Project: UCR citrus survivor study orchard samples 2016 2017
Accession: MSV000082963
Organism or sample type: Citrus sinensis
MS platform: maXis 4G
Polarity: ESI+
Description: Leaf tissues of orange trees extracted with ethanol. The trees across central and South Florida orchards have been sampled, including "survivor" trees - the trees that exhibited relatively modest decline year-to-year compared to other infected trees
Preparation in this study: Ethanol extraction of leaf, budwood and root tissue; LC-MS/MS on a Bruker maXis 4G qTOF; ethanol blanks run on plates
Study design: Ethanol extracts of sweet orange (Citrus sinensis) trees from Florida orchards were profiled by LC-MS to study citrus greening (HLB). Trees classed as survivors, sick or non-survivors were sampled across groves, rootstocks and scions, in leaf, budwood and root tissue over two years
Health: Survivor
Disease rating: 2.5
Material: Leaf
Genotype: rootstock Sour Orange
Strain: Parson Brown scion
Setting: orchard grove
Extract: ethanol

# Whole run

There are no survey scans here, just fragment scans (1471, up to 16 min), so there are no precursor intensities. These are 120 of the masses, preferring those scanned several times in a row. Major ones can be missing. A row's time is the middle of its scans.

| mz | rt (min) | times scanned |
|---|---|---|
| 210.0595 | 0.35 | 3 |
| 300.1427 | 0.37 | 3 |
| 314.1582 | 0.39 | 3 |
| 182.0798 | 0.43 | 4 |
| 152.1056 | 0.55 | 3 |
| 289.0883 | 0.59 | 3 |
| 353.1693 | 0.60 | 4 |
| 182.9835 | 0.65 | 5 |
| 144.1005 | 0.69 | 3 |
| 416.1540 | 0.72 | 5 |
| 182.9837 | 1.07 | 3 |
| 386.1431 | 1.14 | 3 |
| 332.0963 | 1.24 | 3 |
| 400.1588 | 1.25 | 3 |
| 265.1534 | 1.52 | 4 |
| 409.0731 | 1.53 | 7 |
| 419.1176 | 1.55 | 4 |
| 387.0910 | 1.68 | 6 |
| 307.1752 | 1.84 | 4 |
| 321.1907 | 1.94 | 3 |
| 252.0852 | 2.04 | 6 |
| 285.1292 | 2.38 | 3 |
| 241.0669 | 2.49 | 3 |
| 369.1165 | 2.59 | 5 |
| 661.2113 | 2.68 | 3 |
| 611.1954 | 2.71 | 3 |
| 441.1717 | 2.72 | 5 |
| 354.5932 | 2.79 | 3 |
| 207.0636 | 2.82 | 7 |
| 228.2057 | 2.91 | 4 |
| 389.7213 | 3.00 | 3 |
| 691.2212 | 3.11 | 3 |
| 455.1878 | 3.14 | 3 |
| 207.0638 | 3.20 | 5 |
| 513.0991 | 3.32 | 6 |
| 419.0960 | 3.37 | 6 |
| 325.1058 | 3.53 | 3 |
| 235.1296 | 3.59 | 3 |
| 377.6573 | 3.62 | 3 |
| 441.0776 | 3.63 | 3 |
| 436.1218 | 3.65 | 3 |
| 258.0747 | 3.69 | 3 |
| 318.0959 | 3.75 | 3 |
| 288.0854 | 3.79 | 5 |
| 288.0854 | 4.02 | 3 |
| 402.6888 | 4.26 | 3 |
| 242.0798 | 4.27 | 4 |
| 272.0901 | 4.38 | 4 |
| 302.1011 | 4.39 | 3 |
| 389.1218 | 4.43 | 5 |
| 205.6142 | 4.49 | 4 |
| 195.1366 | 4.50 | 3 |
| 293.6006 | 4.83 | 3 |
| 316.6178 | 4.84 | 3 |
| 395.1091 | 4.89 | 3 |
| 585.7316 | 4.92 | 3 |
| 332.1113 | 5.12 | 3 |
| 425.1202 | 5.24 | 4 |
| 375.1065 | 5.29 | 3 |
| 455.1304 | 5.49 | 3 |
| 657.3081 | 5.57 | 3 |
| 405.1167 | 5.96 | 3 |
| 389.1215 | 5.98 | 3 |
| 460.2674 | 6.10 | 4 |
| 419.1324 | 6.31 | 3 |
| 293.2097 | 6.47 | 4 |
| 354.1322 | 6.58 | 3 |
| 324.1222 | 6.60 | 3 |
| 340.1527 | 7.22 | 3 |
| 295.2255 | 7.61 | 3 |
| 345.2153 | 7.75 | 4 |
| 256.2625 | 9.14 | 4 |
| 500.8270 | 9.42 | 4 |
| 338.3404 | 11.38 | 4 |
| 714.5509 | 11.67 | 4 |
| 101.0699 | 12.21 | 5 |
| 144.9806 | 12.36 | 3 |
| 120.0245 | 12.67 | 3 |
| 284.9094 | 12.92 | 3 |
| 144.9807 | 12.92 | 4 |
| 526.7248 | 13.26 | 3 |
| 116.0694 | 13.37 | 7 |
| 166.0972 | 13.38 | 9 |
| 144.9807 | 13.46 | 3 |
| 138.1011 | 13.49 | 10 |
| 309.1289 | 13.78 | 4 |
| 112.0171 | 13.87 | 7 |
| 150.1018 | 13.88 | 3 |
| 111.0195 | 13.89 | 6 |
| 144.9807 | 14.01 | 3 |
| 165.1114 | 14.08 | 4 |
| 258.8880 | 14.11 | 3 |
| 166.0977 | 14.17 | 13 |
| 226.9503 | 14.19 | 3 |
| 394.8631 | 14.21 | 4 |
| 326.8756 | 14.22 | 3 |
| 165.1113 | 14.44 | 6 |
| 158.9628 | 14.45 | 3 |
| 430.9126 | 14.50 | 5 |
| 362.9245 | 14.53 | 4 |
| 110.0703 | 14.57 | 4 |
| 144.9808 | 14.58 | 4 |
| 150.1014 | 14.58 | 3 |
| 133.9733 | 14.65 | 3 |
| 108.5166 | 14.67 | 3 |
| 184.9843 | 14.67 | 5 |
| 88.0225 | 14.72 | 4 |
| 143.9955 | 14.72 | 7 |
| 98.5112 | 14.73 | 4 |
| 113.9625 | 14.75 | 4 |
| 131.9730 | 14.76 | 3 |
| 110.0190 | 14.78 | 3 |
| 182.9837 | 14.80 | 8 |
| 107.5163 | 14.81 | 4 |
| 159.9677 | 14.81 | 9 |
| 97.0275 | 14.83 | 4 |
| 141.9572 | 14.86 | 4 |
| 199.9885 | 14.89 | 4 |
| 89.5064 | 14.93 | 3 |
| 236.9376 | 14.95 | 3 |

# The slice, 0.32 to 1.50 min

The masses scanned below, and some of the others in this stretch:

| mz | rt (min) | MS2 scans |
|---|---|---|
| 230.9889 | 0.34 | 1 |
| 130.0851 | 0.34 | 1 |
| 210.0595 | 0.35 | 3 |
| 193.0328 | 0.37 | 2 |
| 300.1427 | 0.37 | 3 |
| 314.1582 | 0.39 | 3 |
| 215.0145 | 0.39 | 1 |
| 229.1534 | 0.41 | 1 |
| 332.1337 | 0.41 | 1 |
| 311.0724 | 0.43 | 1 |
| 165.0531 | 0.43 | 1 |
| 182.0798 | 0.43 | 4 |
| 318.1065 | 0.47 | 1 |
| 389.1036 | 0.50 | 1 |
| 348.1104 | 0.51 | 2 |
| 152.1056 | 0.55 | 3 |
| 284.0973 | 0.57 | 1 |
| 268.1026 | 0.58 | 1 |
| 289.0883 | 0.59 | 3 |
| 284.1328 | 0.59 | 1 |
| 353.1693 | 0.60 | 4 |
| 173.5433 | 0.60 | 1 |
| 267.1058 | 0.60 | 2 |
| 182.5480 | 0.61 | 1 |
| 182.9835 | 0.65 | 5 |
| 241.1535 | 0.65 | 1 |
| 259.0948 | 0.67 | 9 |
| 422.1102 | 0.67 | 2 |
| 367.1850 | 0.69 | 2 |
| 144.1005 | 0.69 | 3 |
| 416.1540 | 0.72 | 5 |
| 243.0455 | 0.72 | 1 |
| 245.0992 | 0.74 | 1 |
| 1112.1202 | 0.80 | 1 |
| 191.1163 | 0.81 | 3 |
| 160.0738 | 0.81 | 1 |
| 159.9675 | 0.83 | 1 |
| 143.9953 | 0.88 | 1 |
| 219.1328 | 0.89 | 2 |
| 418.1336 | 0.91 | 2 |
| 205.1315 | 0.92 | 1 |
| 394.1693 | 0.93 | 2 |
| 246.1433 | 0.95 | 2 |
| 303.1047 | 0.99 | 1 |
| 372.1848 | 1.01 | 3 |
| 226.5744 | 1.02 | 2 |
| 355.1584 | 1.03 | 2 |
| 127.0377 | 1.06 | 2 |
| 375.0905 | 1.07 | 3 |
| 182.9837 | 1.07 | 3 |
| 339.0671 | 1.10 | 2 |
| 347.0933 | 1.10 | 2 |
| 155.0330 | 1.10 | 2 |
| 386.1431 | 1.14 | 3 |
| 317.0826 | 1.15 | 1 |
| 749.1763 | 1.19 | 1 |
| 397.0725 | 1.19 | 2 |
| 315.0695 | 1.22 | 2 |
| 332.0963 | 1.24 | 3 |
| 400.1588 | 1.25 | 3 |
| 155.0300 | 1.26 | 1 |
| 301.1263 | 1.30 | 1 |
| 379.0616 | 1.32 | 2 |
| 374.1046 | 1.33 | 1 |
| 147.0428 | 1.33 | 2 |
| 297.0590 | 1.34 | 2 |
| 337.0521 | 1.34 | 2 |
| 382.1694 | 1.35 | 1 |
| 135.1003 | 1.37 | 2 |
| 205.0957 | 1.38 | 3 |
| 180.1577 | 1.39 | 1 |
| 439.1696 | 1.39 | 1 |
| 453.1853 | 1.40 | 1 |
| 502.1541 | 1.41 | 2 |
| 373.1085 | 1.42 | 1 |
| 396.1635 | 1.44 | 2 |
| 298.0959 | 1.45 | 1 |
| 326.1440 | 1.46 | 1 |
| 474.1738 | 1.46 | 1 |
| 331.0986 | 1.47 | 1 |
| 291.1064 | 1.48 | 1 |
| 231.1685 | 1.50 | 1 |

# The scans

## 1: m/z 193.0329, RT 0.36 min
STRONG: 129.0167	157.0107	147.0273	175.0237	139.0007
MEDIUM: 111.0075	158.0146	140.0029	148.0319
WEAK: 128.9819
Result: [M+H]+ of Citric acid (C6H8O7); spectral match. C(C(=O)O)C(O)(CC(=O)O)C(=O)O.
Peak formulas, by exact mass: 157.0107: C6H5O5+; 147.0273: C5H7O5+; 129.0167: C5H5O4+; 111.0075: C5H3O3+

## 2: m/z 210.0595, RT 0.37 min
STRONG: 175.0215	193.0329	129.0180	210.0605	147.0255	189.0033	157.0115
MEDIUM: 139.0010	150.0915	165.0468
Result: Appears at about the same time as scan 1, and the two masses fit one molecule, C6H8O7, as [M+H]+ there and [M+NH4]+ here. The ion is then C6H12NO7+.
Peak formulas, by exact mass: 210.0605: C6H12NO7+ precursor; 193.0329: C6H9O7+; 175.0215: C6H7O6+; 157.0115: C6H5O5+; 129.0180: C5H5O4+

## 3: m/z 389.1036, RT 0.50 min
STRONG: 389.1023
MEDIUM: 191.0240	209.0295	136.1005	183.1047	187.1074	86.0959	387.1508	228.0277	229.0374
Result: Fragments with one fitting formula: 86.0959 C5H12N+. Possible markers: 86.0959 (leucine or isoleucine immonium).

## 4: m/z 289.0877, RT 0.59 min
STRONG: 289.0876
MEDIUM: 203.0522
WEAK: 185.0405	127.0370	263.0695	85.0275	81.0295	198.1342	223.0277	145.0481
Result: Likely formula C10H18O8 ([M+Na]+, ion C10H18NaO8+). (p = 0.96). Likely class: Organooxygen compounds.
Peak formulas, by exact mass: 289.0876: C10H18NaO8+ precursor; 263.0695: C8H16NaO8+; 185.0405: C6H10NaO5+; 145.0481: C6H9O4+; 127.0370: C6H7O3+; 85.0275: C4H5O2+; 81.0295: C3H6NaO+
Chance of each structure for C10H18O8 [M+Na]+: CC(C)(OC1OC(CO)C(O)C(O)C1O)C(=O)O: 0.46; CC(C)(O)C(=O)OC1OC(CO)C(O)C(O)C1O (in silico): 0.04; other: 0.50

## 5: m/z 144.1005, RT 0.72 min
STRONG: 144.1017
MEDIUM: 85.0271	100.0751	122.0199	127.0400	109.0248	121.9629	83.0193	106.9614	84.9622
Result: Best ion formula, uncertain: C7H14NO2+. A better scan would help confirm this.

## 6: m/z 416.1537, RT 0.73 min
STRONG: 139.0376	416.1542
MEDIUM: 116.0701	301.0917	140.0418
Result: Likely formula C18H25NO10 ([M+H]+, ion C18H26NO10+). (p = 0.89). Likely class: Carboxylic acids and derivatives.
Peak formulas, by exact mass: 416.1542: C18H26NO10+ precursor; 139.0376: C7H7O3+; 116.0701: C5H10NO2+

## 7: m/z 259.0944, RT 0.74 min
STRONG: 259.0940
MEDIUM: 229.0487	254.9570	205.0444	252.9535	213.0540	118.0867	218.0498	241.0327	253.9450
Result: Best ion formula, uncertain: C15H15O4+.

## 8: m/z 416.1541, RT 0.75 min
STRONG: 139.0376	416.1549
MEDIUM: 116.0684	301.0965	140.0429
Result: Likely formula C18H25NO10 ([M+H]+, ion C18H26NO10+). (p = 0.86).
Peak formulas, by exact mass: 416.1549: C18H26NO10+ precursor; 139.0376: C7H7O3+; 116.0684: C5H10NO2+

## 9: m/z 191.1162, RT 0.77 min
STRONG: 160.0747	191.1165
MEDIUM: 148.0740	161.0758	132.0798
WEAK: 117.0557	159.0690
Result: [M+H]+ of C11H14N2O, probably N-Methylserotonin, CNCCc1c[nH]c2ccc(O)cc12. (p = 0.76). Likely class: Indoles and derivatives.
Peak formulas, by exact mass: 191.1165: C11H15N2O+ precursor; 160.0747: C10H10NO+; 148.0740: C9H10NO+; 132.0798: C9H10N+
Chance of each structure for C11H14N2O [M+H]+: N-Methylserotonin, CNCCc1c[nH]c2ccc(O)cc12: 0.76; other: 0.24

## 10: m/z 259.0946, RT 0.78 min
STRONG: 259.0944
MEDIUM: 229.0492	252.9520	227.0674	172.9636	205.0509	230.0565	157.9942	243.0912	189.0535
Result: Best ion formula, uncertain: C15H15O4+.

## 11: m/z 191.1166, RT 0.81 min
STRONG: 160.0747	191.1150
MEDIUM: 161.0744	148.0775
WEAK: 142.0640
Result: Likely formula C11H14N2O ([M+H]+, ion C11H15N2O+). (p = 0.93). Likely class: Indoles and derivatives. A better scan would help confirm this.
Peak formulas, by exact mass: 191.1150: C11H15N2O+ precursor; 160.0747: C10H10NO+; 142.0640: C10H8N+
Chance of each structure for C11H14N2O [M+H]+: N-Methylserotonin, CNCCc1c[nH]c2ccc(O)cc12: 0.22; Norpsilocin, CNCCc1c[nH]c2cccc(O)c12: 0.06; alline, CN1CCC2(O)c3ccccc3NC12: 0.04; other: 0.68

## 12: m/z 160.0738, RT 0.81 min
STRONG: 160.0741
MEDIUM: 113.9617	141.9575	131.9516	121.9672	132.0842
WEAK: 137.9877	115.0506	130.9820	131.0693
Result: Best ion formula, uncertain: C10H10NO+. A better scan would help confirm this.

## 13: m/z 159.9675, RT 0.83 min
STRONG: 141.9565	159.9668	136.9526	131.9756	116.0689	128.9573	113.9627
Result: Likely inorganic or metal-containing ion. A better scan would help confirm this. (p = 0.65)

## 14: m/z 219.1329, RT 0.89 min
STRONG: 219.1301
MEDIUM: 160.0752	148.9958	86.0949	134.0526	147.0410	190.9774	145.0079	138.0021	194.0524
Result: Ion formula C9H19N2O4+; adduct and structure open. A better scan would help confirm this.

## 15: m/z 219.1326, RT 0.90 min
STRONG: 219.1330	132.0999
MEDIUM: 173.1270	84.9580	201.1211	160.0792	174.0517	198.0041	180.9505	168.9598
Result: [M+H]+ of C9H18N2O4; a weak lead is Serylleucine, CC(C)CC(NC(=O)C(N)CO)C(=O)O or something close to it.

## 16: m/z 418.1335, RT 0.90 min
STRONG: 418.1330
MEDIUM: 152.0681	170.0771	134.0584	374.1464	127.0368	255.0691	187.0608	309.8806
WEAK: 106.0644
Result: Best ion formula, uncertain: C17H24NO11+. A better scan would help confirm this.

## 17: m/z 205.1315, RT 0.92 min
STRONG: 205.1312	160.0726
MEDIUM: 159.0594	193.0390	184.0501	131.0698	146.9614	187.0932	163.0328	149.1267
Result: Best ion formula, uncertain: C12H17N2O+. A better scan would help confirm this.

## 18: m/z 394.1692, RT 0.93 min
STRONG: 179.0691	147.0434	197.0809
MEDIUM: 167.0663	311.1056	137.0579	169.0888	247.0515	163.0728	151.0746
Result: Ion formula C16H28NO10+; adduct and structure open. (p = 0.95).
Peak formulas, by exact mass: 179.0691: C10H11O3+; 163.0728: C10H11O2+; 151.0746: C9H11O2+; 147.0434: C9H7O2+; 137.0579: C8H9O2+

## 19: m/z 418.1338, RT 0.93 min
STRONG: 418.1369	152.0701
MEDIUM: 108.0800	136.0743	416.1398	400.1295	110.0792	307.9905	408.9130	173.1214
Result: Fragments with one fitting formula: 152.0701 C8H10NO2+, 108.0800 C7H10N+.

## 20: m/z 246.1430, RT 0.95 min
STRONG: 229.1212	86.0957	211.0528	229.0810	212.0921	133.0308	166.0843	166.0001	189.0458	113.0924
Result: Fragments with one fitting formula: 86.0957 C5H12N+. Possible markers: 86.0957 (leucine or isoleucine immonium).

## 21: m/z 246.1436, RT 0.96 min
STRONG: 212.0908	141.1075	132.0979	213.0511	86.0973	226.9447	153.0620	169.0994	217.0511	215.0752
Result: Unassigned.

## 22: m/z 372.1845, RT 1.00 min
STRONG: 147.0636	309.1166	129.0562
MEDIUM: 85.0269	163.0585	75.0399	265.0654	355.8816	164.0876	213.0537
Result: Best ion formula, uncertain: C14H30NO10+. (p = 0.59).
Peak formulas, by exact mass: 309.1166: C12H21O9+; 163.0585: C6H11O5+; 147.0636: C6H11O4+; 85.0269: C4H5O2+

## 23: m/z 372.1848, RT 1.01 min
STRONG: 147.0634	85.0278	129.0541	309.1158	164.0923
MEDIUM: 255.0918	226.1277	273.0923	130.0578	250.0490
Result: Best ion formula, uncertain: C14H30NO10+. (p = 0.57).
Peak formulas, by exact mass: 309.1158: C12H21O9+; 273.0923: C12H17O7+; 226.1277: C8H20NO6+; 147.0634: C6H11O4+; 129.0541: C6H9O3+; 85.0278: C4H5O2+
Chance of each structure for C14H26O10 [M+NH4]+: Ethyl rutinoside, CCOC1OC(COC2OC(C)C(O)C(O)C2O)C(O)C(O)C1O: 0.15; CCOC1OC(CO)C(O)CC1OC1OC(CO)C(O)C(O)C1O: 0.04; CCOC1C(COC2OC(C)C(O)C(O)C2O)OC(O)C(O)C1O: 0.03; other: 0.78

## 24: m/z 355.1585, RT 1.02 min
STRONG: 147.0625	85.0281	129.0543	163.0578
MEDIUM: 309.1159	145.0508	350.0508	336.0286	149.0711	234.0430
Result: Likely formula C14H26O10 ([M+H]+, ion C14H27O10+). (p = 0.81).
Peak formulas, by exact mass: 309.1159: C12H21O9+; 163.0578: C6H11O5+; 129.0543: C6H9O3+; 85.0281: C4H5O2+
Chance of each structure for C14H26O10 [M+H]+: Ethyl rutinoside, CCOC1OC(COC2OC(C)C(O)C(O)C2O)C(O)C(O)C1O: 0.32; 3,6-di-O-methyl-glucopyranosyl-(1->4)-rhamnopyranose, COCC1OC(OC2C(C)OC(O)C(O)C2O)C(O)C(OC)C1O: 0.06; CCOC1OC(CO)C(O)CC1OC1OC(CO)C(O)C(O)C1O: 0.05; other: 0.57

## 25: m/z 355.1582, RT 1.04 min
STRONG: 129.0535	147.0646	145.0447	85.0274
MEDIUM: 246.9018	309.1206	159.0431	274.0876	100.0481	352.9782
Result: Likely formula C14H26O10 ([M+H]+, ion C14H27O10+). (p = 0.75). Likely class: Organooxygen compounds.
Peak formulas, by exact mass: 159.0431: C10H7O2+; 147.0646: C6H11O4+; 129.0535: C6H9O3+; 85.0274: C4H5O2+
Chance of each structure for C14H26O10 [M+H]+: Ethyl rutinoside, CCOC1OC(COC2OC(C)C(O)C(O)C2O)C(O)C(O)C1O: 0.15; CCCOC1OC(CO)C(O)C(O)C1OC1OCC(O)C(O)C1O: 0.05; CCOC1OC(CO)C(O)CC1OC1OC(CO)C(O)C(O)C1O: 0.03; other: 0.77

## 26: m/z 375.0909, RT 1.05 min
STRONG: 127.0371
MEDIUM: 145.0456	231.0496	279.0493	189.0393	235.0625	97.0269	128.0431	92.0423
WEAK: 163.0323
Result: Likely formula C15H18O11 ([M+H]+, ion C15H19O11+). (p = 0.79).
Peak formulas, by exact mass: 279.0493: C13H11O7+; 231.0496: C9H11O7+; 127.0371: C6H7O3+; 97.0269: C5H5O2+

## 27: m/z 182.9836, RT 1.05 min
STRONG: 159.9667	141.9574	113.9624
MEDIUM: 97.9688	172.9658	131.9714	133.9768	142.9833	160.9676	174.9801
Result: Likely inorganic or metal-containing ion. (p = 0.80)

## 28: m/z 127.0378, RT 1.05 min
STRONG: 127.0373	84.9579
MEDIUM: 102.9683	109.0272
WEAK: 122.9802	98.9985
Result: Best ion formula, uncertain: C6H7O3+.

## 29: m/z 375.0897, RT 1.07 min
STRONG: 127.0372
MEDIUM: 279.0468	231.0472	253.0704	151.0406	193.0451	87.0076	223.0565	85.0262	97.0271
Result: Likely formula C15H18O11 ([M+H]+, ion C15H19O11+). (p = 0.79).
Peak formulas, by exact mass: 279.0468: C13H11O7+; 253.0704: C12H13O6+; 231.0472: C9H11O7+; 223.0565: C11H11O5+; 127.0372: C6H7O3+; 97.0271: C5H5O2+; 87.0076: C3H3O3+

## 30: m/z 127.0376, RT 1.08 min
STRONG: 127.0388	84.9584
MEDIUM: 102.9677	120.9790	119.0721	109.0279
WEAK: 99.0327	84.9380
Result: Best ion formula, uncertain: C6H7O3+. Possibly formed in the source.

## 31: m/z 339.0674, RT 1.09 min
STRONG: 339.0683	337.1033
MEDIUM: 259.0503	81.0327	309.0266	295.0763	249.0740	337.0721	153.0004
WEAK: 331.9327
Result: Precursor loses CO2 to 295.0763.

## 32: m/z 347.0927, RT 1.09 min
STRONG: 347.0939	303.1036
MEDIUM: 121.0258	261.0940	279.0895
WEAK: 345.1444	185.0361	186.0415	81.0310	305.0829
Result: Best ion formula, uncertain: C12H20NaO10+. A better scan would help confirm this.

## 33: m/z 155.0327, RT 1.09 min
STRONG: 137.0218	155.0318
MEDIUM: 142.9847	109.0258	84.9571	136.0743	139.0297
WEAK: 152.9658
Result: Likely formula C7H6O4 ([M+H]+, ion C7H7O4+). (p = 0.91). Likely class: Benzene and substituted derivatives. A better scan would help confirm this.
Peak formulas, by exact mass: 155.0318: C7H7O4+ precursor; 137.0218: C7H5O3+
Chance of each structure for C7H6O4 [M+H]+: 2,5-dihydroxybenzoic acid, O=C(O)c1cc(O)ccc1O: 0.08; 2,3-Dihydroxybenzoic acid, O=C(O)c1cccc(O)c1O: 0.07; 2,4-Dihydroxybenzoic acid, O=C(O)c1ccc(O)cc1O: 0.06; 2,6-Dihydroxybenzoic acid, O=C(O)c1c(O)cccc1O: 0.03; other: 0.76

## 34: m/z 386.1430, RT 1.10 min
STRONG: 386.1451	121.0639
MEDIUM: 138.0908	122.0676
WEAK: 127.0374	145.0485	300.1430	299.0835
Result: Fragments with one fitting formula: 138.0908 C8H12NO+.

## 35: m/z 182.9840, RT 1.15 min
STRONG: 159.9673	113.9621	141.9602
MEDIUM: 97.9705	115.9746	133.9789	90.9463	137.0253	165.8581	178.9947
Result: Likely inorganic or metal-containing ion. (p = 0.80)

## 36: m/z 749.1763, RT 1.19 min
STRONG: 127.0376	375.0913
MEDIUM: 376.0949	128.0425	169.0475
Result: Ion formula C30H37O22+; adduct and structure open. (p = 0.99).
Peak formulas, by exact mass: 375.0913: C15H19O11+; 169.0475: C8H9O4+; 127.0376: C6H7O3+

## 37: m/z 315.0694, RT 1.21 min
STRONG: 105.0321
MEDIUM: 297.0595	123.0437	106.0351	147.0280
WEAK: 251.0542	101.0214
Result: Tentatively 2-benzoyloxy-3,4,5-trihydroxyhexanedioic acid, O=C(OC(C(=O)O)C(O)C(O)C(O)C(=O)O)c1ccccc1 (C13H14O9, [M+H]+). (p = 0.65).
Peak formulas, by exact mass: 297.0595: C13H13O8+; 251.0542: C12H11O6+; 147.0280: C5H7O5+; 123.0437: C7H7O2+; 105.0321: C7H5O+; 101.0214: C4H5O3+
Chance of each structure for C13H14O9 [M+H]+: 2-benzoyloxy-3,4,5-trihydroxyhexanedioic acid, O=C(OC(C(=O)O)C(O)C(O)C(O)C(=O)O)c1ccccc1: 0.65; other: 0.35

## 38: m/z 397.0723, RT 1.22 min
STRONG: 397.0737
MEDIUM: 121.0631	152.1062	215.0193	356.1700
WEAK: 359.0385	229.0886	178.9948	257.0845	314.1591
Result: Best ion formula, uncertain: C15H18NaO11+. This ion alone may not settle the call.

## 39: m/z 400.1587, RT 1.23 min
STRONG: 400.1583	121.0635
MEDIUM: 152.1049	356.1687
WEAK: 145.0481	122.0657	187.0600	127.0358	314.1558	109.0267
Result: Likely formula C18H25NO9 ([M+H]+, ion C18H26NO9+). (p = 0.98). Likely class: Organooxygen compounds.
Peak formulas, by exact mass: 400.1583: C18H26NO9+ precursor; 356.1687: C17H26NO7+; 314.1558: C15H24NO6+; 152.1049: C9H14NO+; 145.0481: C6H9O4+; 121.0635: C8H9O+; 109.0267: C6H5O2+
Chance of each structure for C18H25NO9 [M+H]+: CNCCc1ccc(OC2OC(COC(=O)CC(=O)O)C(O)C(O)C2O)cc1 (in silico): 0.22; other: 0.78

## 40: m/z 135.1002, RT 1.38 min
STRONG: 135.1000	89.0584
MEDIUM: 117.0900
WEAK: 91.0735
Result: Likely formula C6H14O3 ([M+H]+, ion C6H15O3+). (p = 0.99).
Peak formulas, by exact mass: 135.1000: C6H15O3+ precursor; 117.0900: C6H13O2+; 91.0735: C4H11O2+; 89.0584: C4H9O2+
Chance of each structure for C6H14O3 [M+H]+: 2-(2-Ethoxyethoxy)ethanol, CCOCCOCCO: 0.29; other: 0.71

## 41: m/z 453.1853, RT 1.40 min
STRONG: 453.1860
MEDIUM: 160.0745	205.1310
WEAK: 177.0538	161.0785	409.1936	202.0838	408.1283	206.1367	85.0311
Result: Likely formula C21H28N2O9 ([M+H]+, ion C21H29N2O9+). (p = 0.94).
Peak formulas, by exact mass: 453.1860: C21H29N2O9+ precursor; 409.1936: C20H29N2O7+; 408.1283: C19H22NO9+; 205.1310: C12H17N2O+; 202.0838: C12H12NO2+; 177.0538: C10H9O3+; 160.0745: C10H10NO+
Chance of each structure for C21H28N2O9 [M+H]+: CN(C)CCc1c[nH]c2ccc(OC3OC(COC(=O)CC(=O)O)C(O)C(O)C3O)cc12 (in silico): 0.12; CN(C)CCc1c[nH]c2cccc(OC3OC(COC(=O)CC(=O)O)C(O)C(O)C3O)c12 (in silico): 0.06; other: 0.82

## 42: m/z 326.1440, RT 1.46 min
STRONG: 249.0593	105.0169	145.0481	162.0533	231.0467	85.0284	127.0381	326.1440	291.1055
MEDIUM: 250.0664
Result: Ion formula C12H24NO9+; adduct and structure open. (p = 0.99). Likely class: Organooxygen compounds.
Peak formulas, by exact mass: 326.1440: C12H24NO9+ precursor; 291.1055: C12H19O8+; 249.0593: C9H13O8+; 231.0467: C9H11O7+; 162.0533: C9H8NO2+; 145.0481: C6H9O4+; 127.0381: C6H7O3+; 105.0169: C3H5O4+; 85.0284: C4H5O2+

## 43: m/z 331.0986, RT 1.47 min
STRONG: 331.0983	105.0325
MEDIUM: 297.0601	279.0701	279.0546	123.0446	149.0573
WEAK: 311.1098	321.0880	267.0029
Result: Likely formula C12H20O9 ([M+Na]+, ion C12H20NaO9+). This ion alone may not settle the call. (p = 0.92).
Peak formulas, by exact mass: 331.0983: C12H20NaO9+ precursor; 279.0701: C10H15O9+; 149.0573: C9H9O2+; 105.0325: C7H5O+

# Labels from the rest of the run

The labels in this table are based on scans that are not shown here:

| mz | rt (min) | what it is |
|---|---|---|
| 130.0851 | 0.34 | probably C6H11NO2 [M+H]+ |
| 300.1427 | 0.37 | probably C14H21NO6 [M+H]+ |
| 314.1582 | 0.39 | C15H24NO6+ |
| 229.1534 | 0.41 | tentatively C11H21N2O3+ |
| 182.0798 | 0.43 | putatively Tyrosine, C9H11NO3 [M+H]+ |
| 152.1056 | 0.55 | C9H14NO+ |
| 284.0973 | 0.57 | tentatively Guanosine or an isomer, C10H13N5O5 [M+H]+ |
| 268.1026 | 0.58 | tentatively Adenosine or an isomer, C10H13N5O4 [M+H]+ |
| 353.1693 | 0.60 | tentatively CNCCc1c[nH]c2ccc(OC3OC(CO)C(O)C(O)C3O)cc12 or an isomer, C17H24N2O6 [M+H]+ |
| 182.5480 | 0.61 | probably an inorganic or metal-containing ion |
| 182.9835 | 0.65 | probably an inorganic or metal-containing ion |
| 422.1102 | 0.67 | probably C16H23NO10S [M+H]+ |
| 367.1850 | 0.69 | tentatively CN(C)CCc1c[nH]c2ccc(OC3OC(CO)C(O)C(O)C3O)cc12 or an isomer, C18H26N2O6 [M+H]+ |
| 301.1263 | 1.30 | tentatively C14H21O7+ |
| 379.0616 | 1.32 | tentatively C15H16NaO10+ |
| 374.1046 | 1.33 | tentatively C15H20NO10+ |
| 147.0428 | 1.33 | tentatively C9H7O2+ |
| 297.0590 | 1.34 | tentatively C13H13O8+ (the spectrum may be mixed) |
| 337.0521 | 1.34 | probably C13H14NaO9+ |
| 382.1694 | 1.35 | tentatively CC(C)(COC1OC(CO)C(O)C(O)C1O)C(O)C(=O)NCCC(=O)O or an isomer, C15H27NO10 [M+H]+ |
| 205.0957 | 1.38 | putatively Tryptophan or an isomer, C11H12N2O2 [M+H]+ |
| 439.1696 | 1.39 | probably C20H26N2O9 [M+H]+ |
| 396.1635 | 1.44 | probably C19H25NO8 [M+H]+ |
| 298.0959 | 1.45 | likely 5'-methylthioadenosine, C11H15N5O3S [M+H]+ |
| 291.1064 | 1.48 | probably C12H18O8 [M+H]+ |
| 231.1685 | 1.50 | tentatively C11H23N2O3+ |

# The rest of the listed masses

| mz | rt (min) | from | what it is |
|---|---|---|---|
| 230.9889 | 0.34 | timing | probably [M+K]+ of the molecule that gives 193.0328 (putatively Citric acid) |
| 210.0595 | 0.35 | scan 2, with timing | probably [M+NH4]+ of the molecule that gives 193.0328 (putatively Citric acid) |
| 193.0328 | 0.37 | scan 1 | putatively Citric acid, C6H8O7 [M+H]+ |
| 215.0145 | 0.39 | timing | probably [M+Na]+ of the molecule that gives 193.0328 (putatively Citric acid) |
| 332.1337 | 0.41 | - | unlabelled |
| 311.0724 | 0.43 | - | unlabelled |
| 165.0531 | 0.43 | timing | probably [M+H-NH3]+ of the molecule that gives 182.0798 (putatively Tyrosine) |
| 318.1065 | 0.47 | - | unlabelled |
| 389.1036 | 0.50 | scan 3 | unlabelled |
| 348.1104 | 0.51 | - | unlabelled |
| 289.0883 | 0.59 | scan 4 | probably C10H18O8 [M+Na]+ |
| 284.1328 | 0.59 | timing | probably [M+NH4]+ of the molecule that gives 289.0883 (C10H18O8) |
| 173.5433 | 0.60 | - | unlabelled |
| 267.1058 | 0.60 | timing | probably [M+H]+ of the molecule that gives 289.0883 (C10H18O8) |
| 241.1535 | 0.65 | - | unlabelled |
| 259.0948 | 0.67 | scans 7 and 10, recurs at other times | tentatively C15H15O4+ (perhaps background, or a peak's tail) |
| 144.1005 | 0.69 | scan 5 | tentatively C7H14NO2+ |
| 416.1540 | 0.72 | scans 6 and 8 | probably C18H25NO10 [M+H]+ |
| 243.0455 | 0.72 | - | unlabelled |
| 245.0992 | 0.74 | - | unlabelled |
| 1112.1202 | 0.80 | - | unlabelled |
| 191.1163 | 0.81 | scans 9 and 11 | likely N-Methylserotonin, C11H14N2O [M+H]+ |
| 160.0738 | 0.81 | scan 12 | tentatively C10H10NO+ |
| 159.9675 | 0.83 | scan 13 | probably an inorganic or metal-containing ion |
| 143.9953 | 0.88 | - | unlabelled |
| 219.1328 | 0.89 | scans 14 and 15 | tentatively Serylleucine or an isomer, C9H18N2O4 [M+H]+ |
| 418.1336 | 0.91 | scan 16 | tentatively C17H24NO11+ |
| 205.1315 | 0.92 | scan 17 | tentatively C12H17N2O+ |
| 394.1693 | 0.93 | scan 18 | C16H28NO10+ |
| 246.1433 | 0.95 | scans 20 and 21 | unlabelled |
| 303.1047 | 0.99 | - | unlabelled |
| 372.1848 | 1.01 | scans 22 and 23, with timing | probably [M+NH4]+ of the molecule that gives 355.1584 (C14H26O10) |
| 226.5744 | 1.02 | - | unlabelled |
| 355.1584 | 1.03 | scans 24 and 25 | probably C14H26O10 [M+H]+ |
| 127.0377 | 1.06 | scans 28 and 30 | tentatively C6H7O3+ |
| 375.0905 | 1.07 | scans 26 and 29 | probably C15H18O11 [M+H]+ |
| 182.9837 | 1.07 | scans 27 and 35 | probably an inorganic or metal-containing ion |
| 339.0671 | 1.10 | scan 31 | unlabelled |
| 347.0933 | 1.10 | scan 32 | tentatively C12H20NaO10+ |
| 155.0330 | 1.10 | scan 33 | probably C7H6O4 [M+H]+ |
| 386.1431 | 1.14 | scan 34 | unlabelled |
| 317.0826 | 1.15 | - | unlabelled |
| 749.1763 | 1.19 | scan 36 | C30H37O22+ |
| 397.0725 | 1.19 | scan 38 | tentatively C15H18NaO11+ |
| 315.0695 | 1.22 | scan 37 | tentatively 2-benzoyloxy-3,4,5-trihydroxyhexanedioic acid, C13H14O9 [M+H]+ |
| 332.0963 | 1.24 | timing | probably [M+NH4]+ of the molecule that gives 315.0695 (C13H14O9) |
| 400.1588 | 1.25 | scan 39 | probably C18H25NO9 [M+H]+ |
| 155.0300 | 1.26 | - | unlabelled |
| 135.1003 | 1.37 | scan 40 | probably C6H14O3 [M+H]+ |
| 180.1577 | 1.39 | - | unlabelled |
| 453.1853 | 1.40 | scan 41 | probably C21H28N2O9 [M+H]+ |
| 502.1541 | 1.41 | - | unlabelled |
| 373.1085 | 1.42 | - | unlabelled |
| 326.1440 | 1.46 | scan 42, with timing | probably [M+NH4]+ of the molecule that gives 331.0986 (C12H20O9) |
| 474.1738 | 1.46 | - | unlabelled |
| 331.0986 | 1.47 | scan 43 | probably C12H20O9 [M+Na]+ |

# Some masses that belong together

- At 0.37 min, 4 masses probably come from one molecule, putatively Citric acid (C6H8O7): 193.0328 [M+H]+, 215.0145 [M+Na]+, 210.0595 [M+NH4]+ and 230.9889 [M+K]+.
- At 0.43 min, 2 masses probably come from one molecule, putatively Tyrosine (C9H11NO3): 182.0798 [M+H]+ and 165.0531 [M+H-NH3]+.
- At 0.59 min, 3 masses probably come from one molecule, C10H18O8: 289.0883 [M+Na]+, 267.1058 [M+H]+ and 284.1328 [M+NH4]+.
- At 1.03 min, 2 masses probably come from one molecule, C14H26O10: 355.1584 [M+H]+ and 372.1848 [M+NH4]+.
- At 1.22 min, 2 masses probably come from one molecule, tentatively 2-benzoyloxy-3,4,5-trihydroxyhexanedioic acid (C13H14O9): 315.0695 [M+H]+ and 332.0963 [M+NH4]+.
- At 1.47 min, 2 masses probably come from one molecule, C12H20O9: 331.0986 [M+Na]+ and 326.1440 [M+NH4]+.